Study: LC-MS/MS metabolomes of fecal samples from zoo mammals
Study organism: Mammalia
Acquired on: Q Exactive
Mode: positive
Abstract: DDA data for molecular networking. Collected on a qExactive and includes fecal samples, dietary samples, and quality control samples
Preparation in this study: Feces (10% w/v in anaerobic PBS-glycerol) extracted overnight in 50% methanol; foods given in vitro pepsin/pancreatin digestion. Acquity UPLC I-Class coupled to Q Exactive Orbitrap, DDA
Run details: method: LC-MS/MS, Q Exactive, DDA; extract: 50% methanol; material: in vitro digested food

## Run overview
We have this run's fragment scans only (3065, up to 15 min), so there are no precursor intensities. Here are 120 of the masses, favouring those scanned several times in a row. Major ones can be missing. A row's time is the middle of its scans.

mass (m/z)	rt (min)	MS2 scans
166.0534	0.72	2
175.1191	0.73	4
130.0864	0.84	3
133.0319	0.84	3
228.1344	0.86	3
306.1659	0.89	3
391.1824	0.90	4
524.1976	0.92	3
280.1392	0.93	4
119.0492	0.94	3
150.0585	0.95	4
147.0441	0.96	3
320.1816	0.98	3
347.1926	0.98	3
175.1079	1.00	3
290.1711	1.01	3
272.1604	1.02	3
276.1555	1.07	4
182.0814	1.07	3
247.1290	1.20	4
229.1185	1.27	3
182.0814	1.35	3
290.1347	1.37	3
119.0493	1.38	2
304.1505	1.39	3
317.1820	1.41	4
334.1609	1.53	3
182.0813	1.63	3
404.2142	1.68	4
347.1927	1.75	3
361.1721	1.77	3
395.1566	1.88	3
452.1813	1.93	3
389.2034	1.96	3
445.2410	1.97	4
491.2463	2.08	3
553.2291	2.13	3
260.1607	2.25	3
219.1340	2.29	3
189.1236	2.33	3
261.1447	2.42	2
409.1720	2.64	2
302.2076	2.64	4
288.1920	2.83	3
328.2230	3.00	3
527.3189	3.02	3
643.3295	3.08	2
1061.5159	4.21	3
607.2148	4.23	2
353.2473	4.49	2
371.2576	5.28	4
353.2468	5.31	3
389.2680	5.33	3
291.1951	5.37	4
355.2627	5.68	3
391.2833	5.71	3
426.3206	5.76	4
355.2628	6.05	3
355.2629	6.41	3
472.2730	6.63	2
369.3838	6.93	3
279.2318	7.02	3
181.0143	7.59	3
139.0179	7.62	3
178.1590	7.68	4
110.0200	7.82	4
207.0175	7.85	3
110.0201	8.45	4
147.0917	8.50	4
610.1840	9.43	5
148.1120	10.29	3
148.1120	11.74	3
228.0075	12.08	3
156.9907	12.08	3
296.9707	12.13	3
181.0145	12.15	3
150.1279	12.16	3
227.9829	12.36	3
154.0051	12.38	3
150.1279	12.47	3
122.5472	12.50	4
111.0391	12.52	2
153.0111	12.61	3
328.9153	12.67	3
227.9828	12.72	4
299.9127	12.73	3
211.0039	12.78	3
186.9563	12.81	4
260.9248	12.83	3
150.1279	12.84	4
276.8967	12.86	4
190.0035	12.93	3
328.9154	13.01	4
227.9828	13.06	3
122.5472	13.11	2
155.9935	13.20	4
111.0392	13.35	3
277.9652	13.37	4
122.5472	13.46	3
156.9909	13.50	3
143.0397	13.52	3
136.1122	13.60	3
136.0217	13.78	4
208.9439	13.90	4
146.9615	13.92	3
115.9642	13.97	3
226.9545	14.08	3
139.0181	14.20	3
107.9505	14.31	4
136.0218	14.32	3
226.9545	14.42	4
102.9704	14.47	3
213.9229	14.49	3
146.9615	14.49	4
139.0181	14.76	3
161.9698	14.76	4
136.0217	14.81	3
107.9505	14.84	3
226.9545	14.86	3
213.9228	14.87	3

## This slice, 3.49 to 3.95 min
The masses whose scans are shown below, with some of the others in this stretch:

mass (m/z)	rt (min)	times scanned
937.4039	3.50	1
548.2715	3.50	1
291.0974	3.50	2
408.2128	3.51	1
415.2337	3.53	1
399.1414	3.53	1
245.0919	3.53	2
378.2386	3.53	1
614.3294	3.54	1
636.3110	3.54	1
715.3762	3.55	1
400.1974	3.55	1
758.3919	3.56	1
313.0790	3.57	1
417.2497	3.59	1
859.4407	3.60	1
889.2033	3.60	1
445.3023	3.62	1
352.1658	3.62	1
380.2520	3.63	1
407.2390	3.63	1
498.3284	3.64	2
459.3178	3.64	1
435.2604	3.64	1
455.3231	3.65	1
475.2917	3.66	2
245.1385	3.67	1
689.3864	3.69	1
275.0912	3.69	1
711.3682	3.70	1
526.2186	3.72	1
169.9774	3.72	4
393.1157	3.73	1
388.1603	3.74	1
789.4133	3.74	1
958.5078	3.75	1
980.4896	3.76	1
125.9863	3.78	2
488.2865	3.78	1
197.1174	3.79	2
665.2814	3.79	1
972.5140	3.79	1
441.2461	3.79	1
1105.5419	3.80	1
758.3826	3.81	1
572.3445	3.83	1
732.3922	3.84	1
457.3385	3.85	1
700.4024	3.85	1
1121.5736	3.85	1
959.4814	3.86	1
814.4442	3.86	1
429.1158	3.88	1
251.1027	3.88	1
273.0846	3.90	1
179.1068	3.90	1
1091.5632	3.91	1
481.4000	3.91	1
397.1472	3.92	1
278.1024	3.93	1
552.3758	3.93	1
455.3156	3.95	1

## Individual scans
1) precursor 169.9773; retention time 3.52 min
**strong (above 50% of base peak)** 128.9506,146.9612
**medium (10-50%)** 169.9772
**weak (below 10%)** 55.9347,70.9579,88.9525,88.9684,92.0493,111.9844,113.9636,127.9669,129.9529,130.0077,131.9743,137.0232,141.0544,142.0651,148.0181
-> Likely inorganic or metal-containing ion.

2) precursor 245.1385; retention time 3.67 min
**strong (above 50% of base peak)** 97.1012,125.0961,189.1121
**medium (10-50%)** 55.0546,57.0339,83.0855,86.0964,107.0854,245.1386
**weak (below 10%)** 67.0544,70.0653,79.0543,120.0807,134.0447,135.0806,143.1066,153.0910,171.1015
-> Precursor loses C6H10O5 to 83.0855. Low-mass fragments fit 125.0961 C8H13O+, 107.0854 C8H11+, 97.1012 C7H13+, 86.0964 C5H12N+, 83.0855 C6H11+. Often a marker: 86.0964 (leucine or isoleucine immonium); isomers are possible. Formula: undetermined. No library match.

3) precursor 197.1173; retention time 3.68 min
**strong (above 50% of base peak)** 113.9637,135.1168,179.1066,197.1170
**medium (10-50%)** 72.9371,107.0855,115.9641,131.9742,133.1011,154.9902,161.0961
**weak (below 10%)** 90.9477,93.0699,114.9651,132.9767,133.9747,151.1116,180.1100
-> Precursor loses H2O to 179.1066, 2 H2O to 161.0961, CH2O2 + H2O to 133.1011. [M+H]+ of C11H16O3; best candidate, uncertain: Loliolide, CC1(C)CC(O)CC2(C)OC(=O)C=C12.
Chance of each structure for C11H16O3 [M+H]+:
69% Loliolide, CC1(C)CC(O)CC2(C)OC(=O)C=C12
4% 8-hydroxy-5,5-dimethyl-4-oxatricyclo[5.2.1.02,6]decan-3-one, CC1(C)OC(=O)C2C3CC(O)C(C3)C21
27% something else

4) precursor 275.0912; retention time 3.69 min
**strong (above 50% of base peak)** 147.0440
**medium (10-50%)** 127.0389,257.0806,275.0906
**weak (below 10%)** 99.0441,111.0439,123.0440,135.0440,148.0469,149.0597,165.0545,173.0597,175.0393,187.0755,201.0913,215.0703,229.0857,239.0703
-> Likely formula C15H14O5 ([M+H]+, ion C15H15O5+).
Chance of each structure for C15H14O5 [M+H]+:
10% O=C1C=C2OCC3c4ccc(O)cc4OC3C2(O)CC1 (in silico)
3% O=C1C=C2OC3c4ccc(O)cc4OCC3C2(O)CC1 (in silico)
87% something else

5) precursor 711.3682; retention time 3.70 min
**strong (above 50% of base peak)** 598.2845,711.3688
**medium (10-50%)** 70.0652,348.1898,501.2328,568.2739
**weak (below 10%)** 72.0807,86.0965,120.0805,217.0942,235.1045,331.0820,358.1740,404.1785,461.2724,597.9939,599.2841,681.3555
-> Likely formula C34H52N6O9 ([M+Na]+, ion C34H52N6NaO9+). This ion alone may not settle the call.

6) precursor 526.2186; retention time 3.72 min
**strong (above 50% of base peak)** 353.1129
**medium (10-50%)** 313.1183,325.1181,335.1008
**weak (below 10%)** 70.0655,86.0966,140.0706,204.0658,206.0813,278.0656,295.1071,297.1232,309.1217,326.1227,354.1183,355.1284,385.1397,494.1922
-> Best ion formula, uncertain: C27H32N3O8+.

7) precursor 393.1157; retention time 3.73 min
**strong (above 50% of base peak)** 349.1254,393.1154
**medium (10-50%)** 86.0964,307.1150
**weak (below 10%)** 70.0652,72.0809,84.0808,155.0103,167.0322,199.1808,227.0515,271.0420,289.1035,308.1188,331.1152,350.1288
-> Precursor loses CO2 to 349.1254, C3H2O3 to 307.1150. Low-mass fragments fit 86.0964 C5H12N+. Often a marker: 86.0964 (leucine or isoleucine immonium); isomers are possible. Formula: undetermined. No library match.

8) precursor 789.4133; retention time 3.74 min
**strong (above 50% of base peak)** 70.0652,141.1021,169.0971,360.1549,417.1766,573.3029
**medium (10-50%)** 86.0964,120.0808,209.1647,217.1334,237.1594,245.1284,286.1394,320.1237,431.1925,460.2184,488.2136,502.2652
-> Best ion formula, uncertain: C37H57N8O11+.

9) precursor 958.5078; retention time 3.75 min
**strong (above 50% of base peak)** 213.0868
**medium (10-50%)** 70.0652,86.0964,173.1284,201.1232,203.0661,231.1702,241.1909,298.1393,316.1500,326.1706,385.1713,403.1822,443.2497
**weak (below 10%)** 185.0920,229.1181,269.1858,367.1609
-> Best ion formula, uncertain: C42H72N9O16+.

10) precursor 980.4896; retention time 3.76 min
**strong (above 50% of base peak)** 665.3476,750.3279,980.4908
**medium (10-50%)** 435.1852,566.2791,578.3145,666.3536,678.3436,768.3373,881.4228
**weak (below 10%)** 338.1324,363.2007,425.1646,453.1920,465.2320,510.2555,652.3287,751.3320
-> Best ion formula, uncertain: C42H71N9NaO16+.

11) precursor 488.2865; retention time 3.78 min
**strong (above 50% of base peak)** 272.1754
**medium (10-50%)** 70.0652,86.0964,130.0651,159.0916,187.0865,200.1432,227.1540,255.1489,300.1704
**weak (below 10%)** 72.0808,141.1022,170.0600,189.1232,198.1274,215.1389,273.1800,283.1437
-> Likely formula C25H37N5O5 ([M+H]+, ion C25H38N5O5+). Likely class: Polypeptides.
Chance of each structure for C25H37N5O5 [M+H]+:
6% CC(C)CC(NC(=O)C(N)Cc1c[nH]c2ccccc12)C(=O)NC(CC(C)C)C(=O)NCC(=O)O (in silico)
5% CCC(C)C(NC(=O)C(N)Cc1c[nH]c2ccccc12)C(=O)NC(CC(C)C)C(=O)NCC(=O)O (in silico)
89% something else

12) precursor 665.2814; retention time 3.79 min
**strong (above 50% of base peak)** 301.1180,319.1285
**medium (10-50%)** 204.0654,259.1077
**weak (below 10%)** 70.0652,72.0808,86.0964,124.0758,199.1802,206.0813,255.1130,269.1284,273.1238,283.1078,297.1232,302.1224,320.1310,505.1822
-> Best ion formula, uncertain: C34H41N4O10+. A better scan would help confirm this.

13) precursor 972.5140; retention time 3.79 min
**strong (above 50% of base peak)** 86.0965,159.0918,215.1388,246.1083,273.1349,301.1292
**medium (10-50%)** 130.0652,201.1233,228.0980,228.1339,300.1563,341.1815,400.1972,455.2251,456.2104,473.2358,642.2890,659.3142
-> Best ion formula, uncertain: C45H70N11O13+.

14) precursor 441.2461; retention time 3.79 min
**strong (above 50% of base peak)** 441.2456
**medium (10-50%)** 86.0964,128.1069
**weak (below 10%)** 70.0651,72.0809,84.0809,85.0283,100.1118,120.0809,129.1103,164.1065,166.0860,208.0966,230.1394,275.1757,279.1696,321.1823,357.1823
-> Low-mass fragments fit 128.1069 C7H14NO+, 86.0964 C5H12N+, 70.0651 C4H8N+. Often a marker: 86.0964 (leucine or isoleucine immonium); isomers are possible. Formula: undetermined. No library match.

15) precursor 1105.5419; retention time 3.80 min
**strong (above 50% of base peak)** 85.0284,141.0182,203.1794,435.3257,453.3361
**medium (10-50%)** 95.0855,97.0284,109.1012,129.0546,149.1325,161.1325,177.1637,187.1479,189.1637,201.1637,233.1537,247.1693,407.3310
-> [M+H]+ of C53H84O24; a weak lead is CC1OC(OC2C(OC3C(OC4CCC5(C)C(CCC6(C)C5CC=C5C7CC(C)(C(=O)OC8OC(CO)C(O)C(O)C8O)CC(O)C7(C)CCC56C)C4(C)CO)OC(C(=O)O)C(O)C3O)OCC(O)C2O)C(O)C(O)C1O or something close to it.

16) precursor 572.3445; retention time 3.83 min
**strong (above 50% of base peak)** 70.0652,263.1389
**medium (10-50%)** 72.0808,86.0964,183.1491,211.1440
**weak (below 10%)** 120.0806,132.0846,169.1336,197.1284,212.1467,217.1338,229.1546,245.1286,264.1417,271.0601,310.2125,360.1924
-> Likely formula C30H45N5O6 ([M+H]+, ion C30H46N5O6+). A better scan would help confirm this.
Chance of each structure for C30H45N5O6 [M+H]+:
14% CCC(C)C(NC(=O)C1CCCN1C(=O)C(NC(=O)C(Cc1ccccc1)NC(=O)C1CCCN1)C(C)C)C(=O)O (in silico)
86% something else

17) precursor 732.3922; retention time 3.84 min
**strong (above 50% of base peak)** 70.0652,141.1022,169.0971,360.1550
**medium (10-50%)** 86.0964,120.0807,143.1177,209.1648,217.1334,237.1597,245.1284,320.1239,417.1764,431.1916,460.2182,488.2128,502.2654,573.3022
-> [M+H]+ of C35H53N7O10; a weak lead is CCC(C)C(NC(=O)CNC(=O)C(CC(=O)O)NC(=O)C(Cc1ccccc1)NC(=O)C1CCCN1C(=O)C(C)N)C(=O)NC(CC(C)C)C(=O)O or something close to it.
Chance of each structure for C35H53N7O10 [M+H]+:
23% CCC(C)C(NC(=O)CNC(=O)C(CC(=O)O)NC(=O)C(Cc1ccccc1)NC(=O)C1CCCN1C(=O)C(C)N)C(=O)NC(CC(C)C)C(=O)O
77% something else

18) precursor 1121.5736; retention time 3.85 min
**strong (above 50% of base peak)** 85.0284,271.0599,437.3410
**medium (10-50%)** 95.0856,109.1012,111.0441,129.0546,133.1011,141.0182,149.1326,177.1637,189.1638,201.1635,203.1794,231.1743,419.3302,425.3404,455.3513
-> [M+H]+ of C54H88O24; a weak lead is CC1OC(OC2C(OC3C(OC4CCC5(C)C(CCC6(C)C5CC=C5C7CC(C)(CO)C(OC8OC(C)C(O)C(O)C8O)C(O)C7(C)CCC56C)C4(C)CO)OC(C(=O)O)C(O)C3O)OC(CO)C(O)C2O)C(O)C(O)C1O or something close to it.
Chance of each structure for C54H88O24 [M+H]+:
7% CC1OC(OC2C(OC3C(OC4CCC5(C)C(CCC6(C)C5CC=C5C7CC(C)(CO)C(OC8OC(C)C(O)C(O)C8O)C(O)C7(C)CCC56C)C4(C)CO)OC(C(=O)O)C(O)C3O)OC(CO)C(O)C2O)C(O)C(O)C1O
4% CC1OC(OC2C(OC3C(OC4CCC5(C)C(CCC6(C)C5CC=C5C7CC(C)(COC8OC(CO)C(O)C(O)C8O)CC(O)C7(C)CCC56C)C4(C)CO)OC(C(=O)O)C(O)C3O)OC(CO)C(O)C2O)C(O)C(O)C1O
89% something else

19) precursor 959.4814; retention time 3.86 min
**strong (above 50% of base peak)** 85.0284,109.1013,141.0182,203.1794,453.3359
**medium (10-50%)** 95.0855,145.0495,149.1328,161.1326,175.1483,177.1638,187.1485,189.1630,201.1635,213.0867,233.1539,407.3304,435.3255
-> Low-mass fragments fit 149.1328 C11H17+, 141.0182 C6H5O4+, 109.1013 C8H13+, 95.0855 C7H11+, 85.0284 C4H5O2+. Formula: undetermined. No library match.

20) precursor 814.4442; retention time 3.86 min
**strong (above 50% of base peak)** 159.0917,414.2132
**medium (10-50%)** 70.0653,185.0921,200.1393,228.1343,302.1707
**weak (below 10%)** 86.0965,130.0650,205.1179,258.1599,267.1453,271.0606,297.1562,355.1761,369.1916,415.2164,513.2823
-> Likely formula C39H59N9O10 ([M+H]+, ion C39H60N9O10+).
Chance of each structure for C39H59N9O10 [M+H]+:
11% CC(C)CC(NC(=O)C(N)CC(N)=O)C(=O)NC(Cc1c[nH]c2ccccc12)C(=O)NC(C(=O)N1CCCC1C(=O)NC(CO)C(=O)NC(C(=O)O)C(C)C)C(C)C (in silico)
89% something else

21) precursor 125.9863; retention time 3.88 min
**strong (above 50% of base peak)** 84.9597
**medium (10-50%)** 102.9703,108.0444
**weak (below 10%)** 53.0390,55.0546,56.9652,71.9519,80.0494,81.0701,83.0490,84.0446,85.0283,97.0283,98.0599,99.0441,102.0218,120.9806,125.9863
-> Probably not a sample metabolite as such: calcium adduct ion, CaC3H4NO2+.

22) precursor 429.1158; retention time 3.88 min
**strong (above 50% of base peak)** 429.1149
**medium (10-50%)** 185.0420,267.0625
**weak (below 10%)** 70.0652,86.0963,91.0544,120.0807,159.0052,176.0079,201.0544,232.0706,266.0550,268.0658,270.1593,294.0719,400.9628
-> Precursor loses C6H10O5 to 267.0625. [M+Na]+ of C20H22O9; a weak lead is trichocarpin, O=C(OCc1ccccc1)c1cc(O)ccc1OC1OC(CO)C(O)C(O)C1O or something close to it.

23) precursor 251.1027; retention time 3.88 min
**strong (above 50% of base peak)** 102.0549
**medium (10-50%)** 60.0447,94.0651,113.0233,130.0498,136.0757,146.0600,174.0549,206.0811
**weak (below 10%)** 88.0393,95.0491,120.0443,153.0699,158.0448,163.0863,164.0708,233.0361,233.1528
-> Precursor loses CH3NO to 206.0811. [M+H]+ of C12H14N2O4; a weak lead is methyl 4-(2-aminophenyl)-2-formamido-4-oxobutanoate, COC(=O)C(CC(=O)c1ccccc1N)NC=O or something close to it. Likely class: Carboxylic acids and derivatives.
Chance of each structure for C12H14N2O4 [M+H]+:
34% methyl 4-(2-aminophenyl)-2-formamido-4-oxobutanoate, COC(=O)C(CC(=O)c1ccccc1N)NC=O
66% something else

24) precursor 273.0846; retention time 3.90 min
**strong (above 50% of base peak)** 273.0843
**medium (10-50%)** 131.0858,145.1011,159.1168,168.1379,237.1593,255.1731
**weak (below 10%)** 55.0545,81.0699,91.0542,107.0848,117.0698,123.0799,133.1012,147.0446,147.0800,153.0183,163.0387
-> Comes out with scan 23, and the two masses fit one molecule, C12H14N2O4, as [M+H]+ there and [M+Na]+ here. So this ion is probably C12H14N2NaO4+.

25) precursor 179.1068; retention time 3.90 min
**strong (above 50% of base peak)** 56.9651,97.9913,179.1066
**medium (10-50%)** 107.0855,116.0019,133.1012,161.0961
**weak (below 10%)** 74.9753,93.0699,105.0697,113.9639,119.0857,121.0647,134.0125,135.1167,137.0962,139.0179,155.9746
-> Precursor loses H2O to 161.0961, CH2O2 to 133.1012. Ion formula C11H15O2+; adduct and structure open. A better scan would help confirm this. Much of the strong signal is not assigned to this ion.

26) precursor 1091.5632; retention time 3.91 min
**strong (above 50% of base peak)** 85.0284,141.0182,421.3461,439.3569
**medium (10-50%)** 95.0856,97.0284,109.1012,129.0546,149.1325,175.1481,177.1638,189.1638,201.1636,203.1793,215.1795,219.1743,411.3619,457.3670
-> Likely formula C53H86O23 ([M+H]+, ion C53H87O23+).
Chance of each structure for C53H86O23 [M+H]+:
15% Kudzusaponin SA3, CC1OC(OC2C(OC3C(OC4CCC5(C)C(CCC6(C)C5CC=C5C7CC(C)(C)C(O)C(OC8OCC(O)C(O)C8O)C7(C)CCC56C)C4(C)CO)OC(C(=O)O)C(O)C3O)OC(CO)C(O)C2O)C(O)C(O)C1O
3% CC1OC(OC2C(OC3C(OC4CCC5(C)C(CCC6(C)C5CC=C5C7CC(C)(C)C(OC8OCC(O)C(O)C8O)C(O)C7(C)CCC56C)C4(C)CO)OC(C(=O)O)C(O)C3O)OC(CO)C(O)C2O)C(O)C(O)C1O
82% something else

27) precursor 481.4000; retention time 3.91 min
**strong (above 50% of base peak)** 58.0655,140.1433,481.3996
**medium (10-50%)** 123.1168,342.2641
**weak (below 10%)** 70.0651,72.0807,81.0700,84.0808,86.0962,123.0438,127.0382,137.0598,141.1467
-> Level 2: Bis(2,2,6,6-tetramethyl-4-piperidyl)sebacate | C28H52N2O4 | [M+H]+ | CC1(C)CC(OC(=O)CCCCCCCCC(=O)OC2CC(C)(C)NC(C)(C)C2)CC(C)(C)N1 A positional isomer or stereoisomer could give the same spectrum.

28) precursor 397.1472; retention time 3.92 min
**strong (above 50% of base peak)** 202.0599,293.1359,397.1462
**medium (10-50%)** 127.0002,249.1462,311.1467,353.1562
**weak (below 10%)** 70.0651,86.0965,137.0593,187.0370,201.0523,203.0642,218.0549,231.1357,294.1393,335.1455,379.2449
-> Precursor loses C3H2O3 to 311.1467. Best ion formula, uncertain: C17H26NaO9+.

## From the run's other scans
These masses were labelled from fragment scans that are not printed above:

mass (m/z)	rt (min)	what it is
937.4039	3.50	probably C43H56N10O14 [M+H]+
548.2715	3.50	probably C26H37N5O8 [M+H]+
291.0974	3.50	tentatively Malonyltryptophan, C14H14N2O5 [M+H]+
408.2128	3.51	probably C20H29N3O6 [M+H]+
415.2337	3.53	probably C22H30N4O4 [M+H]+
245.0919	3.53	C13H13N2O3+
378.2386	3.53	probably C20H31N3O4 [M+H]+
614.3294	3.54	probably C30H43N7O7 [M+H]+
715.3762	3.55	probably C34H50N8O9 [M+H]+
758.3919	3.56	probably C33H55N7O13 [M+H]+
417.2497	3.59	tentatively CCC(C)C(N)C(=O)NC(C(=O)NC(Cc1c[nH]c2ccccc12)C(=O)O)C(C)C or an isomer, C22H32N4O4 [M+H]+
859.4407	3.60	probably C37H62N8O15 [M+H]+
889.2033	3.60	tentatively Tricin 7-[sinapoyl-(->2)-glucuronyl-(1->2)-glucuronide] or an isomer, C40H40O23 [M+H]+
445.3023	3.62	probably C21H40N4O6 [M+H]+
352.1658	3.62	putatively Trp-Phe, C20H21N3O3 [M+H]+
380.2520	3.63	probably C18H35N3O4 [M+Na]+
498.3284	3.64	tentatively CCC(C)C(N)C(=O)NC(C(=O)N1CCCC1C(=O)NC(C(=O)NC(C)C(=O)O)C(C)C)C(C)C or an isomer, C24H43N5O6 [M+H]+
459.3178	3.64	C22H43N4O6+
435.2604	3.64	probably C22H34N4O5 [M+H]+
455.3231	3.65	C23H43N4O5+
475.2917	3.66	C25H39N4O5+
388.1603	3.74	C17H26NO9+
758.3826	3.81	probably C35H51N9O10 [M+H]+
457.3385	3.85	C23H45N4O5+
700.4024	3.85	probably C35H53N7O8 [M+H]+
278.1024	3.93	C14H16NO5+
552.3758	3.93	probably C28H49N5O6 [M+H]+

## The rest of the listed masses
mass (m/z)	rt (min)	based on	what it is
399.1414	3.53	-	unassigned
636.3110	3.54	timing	probably [M+Na]+ of the molecule that gives 614.3294 (C30H43N7O7)
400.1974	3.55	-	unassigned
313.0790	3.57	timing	probably [M+Na]+ of the molecule that gives 291.0974 (tentatively Malonyltryptophan)
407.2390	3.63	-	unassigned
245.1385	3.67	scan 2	unassigned
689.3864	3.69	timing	probably [M+H]+ of the molecule that gives 711.3682 (C34H52N6O9)
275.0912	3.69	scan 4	probably C15H14O5 [M+H]+
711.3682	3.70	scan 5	probably C34H52N6O9 [M+Na]+
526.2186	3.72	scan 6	tentatively C27H32N3O8+
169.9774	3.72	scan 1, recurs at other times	probably an inorganic or metal-containing ion (perhaps background, or a peak's tail)
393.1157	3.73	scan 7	unassigned
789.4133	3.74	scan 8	tentatively C37H57N8O11+
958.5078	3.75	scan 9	tentatively C42H72N9O16+
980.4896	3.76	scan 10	tentatively C42H71N9NaO16+
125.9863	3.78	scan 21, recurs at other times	probably a calcium adduct ion (perhaps background, or a peak's tail)
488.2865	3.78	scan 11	probably C25H37N5O5 [M+H]+
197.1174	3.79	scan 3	tentatively Loliolide, C11H16O3 [M+H]+
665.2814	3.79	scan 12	tentatively C34H41N4O10+
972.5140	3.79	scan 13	tentatively C45H70N11O13+
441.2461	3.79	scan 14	unassigned
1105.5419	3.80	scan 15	tentatively CC1OC(OC2C(OC3C(OC4CCC5(C)C(CCC6(C)C5CC=C5C7CC(C)(C(=O)OC8OC(CO)C(O)C(O)C8O)CC(O)C7(C)CCC56C)C4(C)CO)OC(C(=O)O)C(O)C3O)OCC(O)C2O)C(O)C(O)C1O or an isomer, C53H84O24 [M+H]+
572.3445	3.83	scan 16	probably C30H45N5O6 [M+H]+
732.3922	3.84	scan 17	tentatively CCC(C)C(NC(=O)CNC(=O)C(CC(=O)O)NC(=O)C(Cc1ccccc1)NC(=O)C1CCCN1C(=O)C(C)N)C(=O)NC(CC(C)C)C(=O)O or an isomer, C35H53N7O10 [M+H]+
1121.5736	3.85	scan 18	tentatively CC1OC(OC2C(OC3C(OC4CCC5(C)C(CCC6(C)C5CC=C5C7CC(C)(CO)C(OC8OC(C)C(O)C(O)C8O)C(O)C7(C)CCC56C)C4(C)CO)OC(C(=O)O)C(O)C3O)OC(CO)C(O)C2O)C(O)C(O)C1O or an isomer, C54H88O24 [M+H]+
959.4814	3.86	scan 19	unassigned
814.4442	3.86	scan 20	probably C39H59N9O10 [M+H]+
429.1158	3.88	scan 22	tentatively trichocarpin or an isomer, C20H22O9 [M+Na]+
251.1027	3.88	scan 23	tentatively methyl 4-(2-aminophenyl)-2-formamido-4-oxobutanoate or an isomer, C12H14N2O4 [M+H]+
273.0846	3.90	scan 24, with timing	probably [M+Na]+ of the molecule that gives 251.1027 (C12H14N2O4)
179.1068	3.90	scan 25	probably C11H15O2+ (the spectrum may be mixed)
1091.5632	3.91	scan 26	probably C53H86O23 [M+H]+
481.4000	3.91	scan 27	putatively Bis(2,2,6,6-tetramethyl-4-piperidyl)sebacate, C28H52N2O4 [M+H]+, usually a lab contaminant
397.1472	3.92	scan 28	tentatively C17H26NaO9+
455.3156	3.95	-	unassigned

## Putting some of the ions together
- At 3.50 min, 2 masses probably come from one molecule, tentatively Malonyltryptophan (C14H14N2O5): 291.0974 [M+H]+ and 313.0790 [M+Na]+.
- At 3.54 min, 2 masses probably come from one molecule, C30H43N7O7: 614.3294 [M+H]+ and 636.3110 [M+Na]+.
- At 3.70 min, 2 masses probably come from one molecule, C34H52N6O9: 711.3682 [M+Na]+ and 689.3864 [M+H]+.
- At 3.88 min, 2 masses probably come from one molecule, tentatively methyl 4-(2-aminophenyl)-2-formamido-4-oxobutanoate or an isomer (C12H14N2O4): 251.1027 [M+H]+ and 273.0846 [M+Na]+.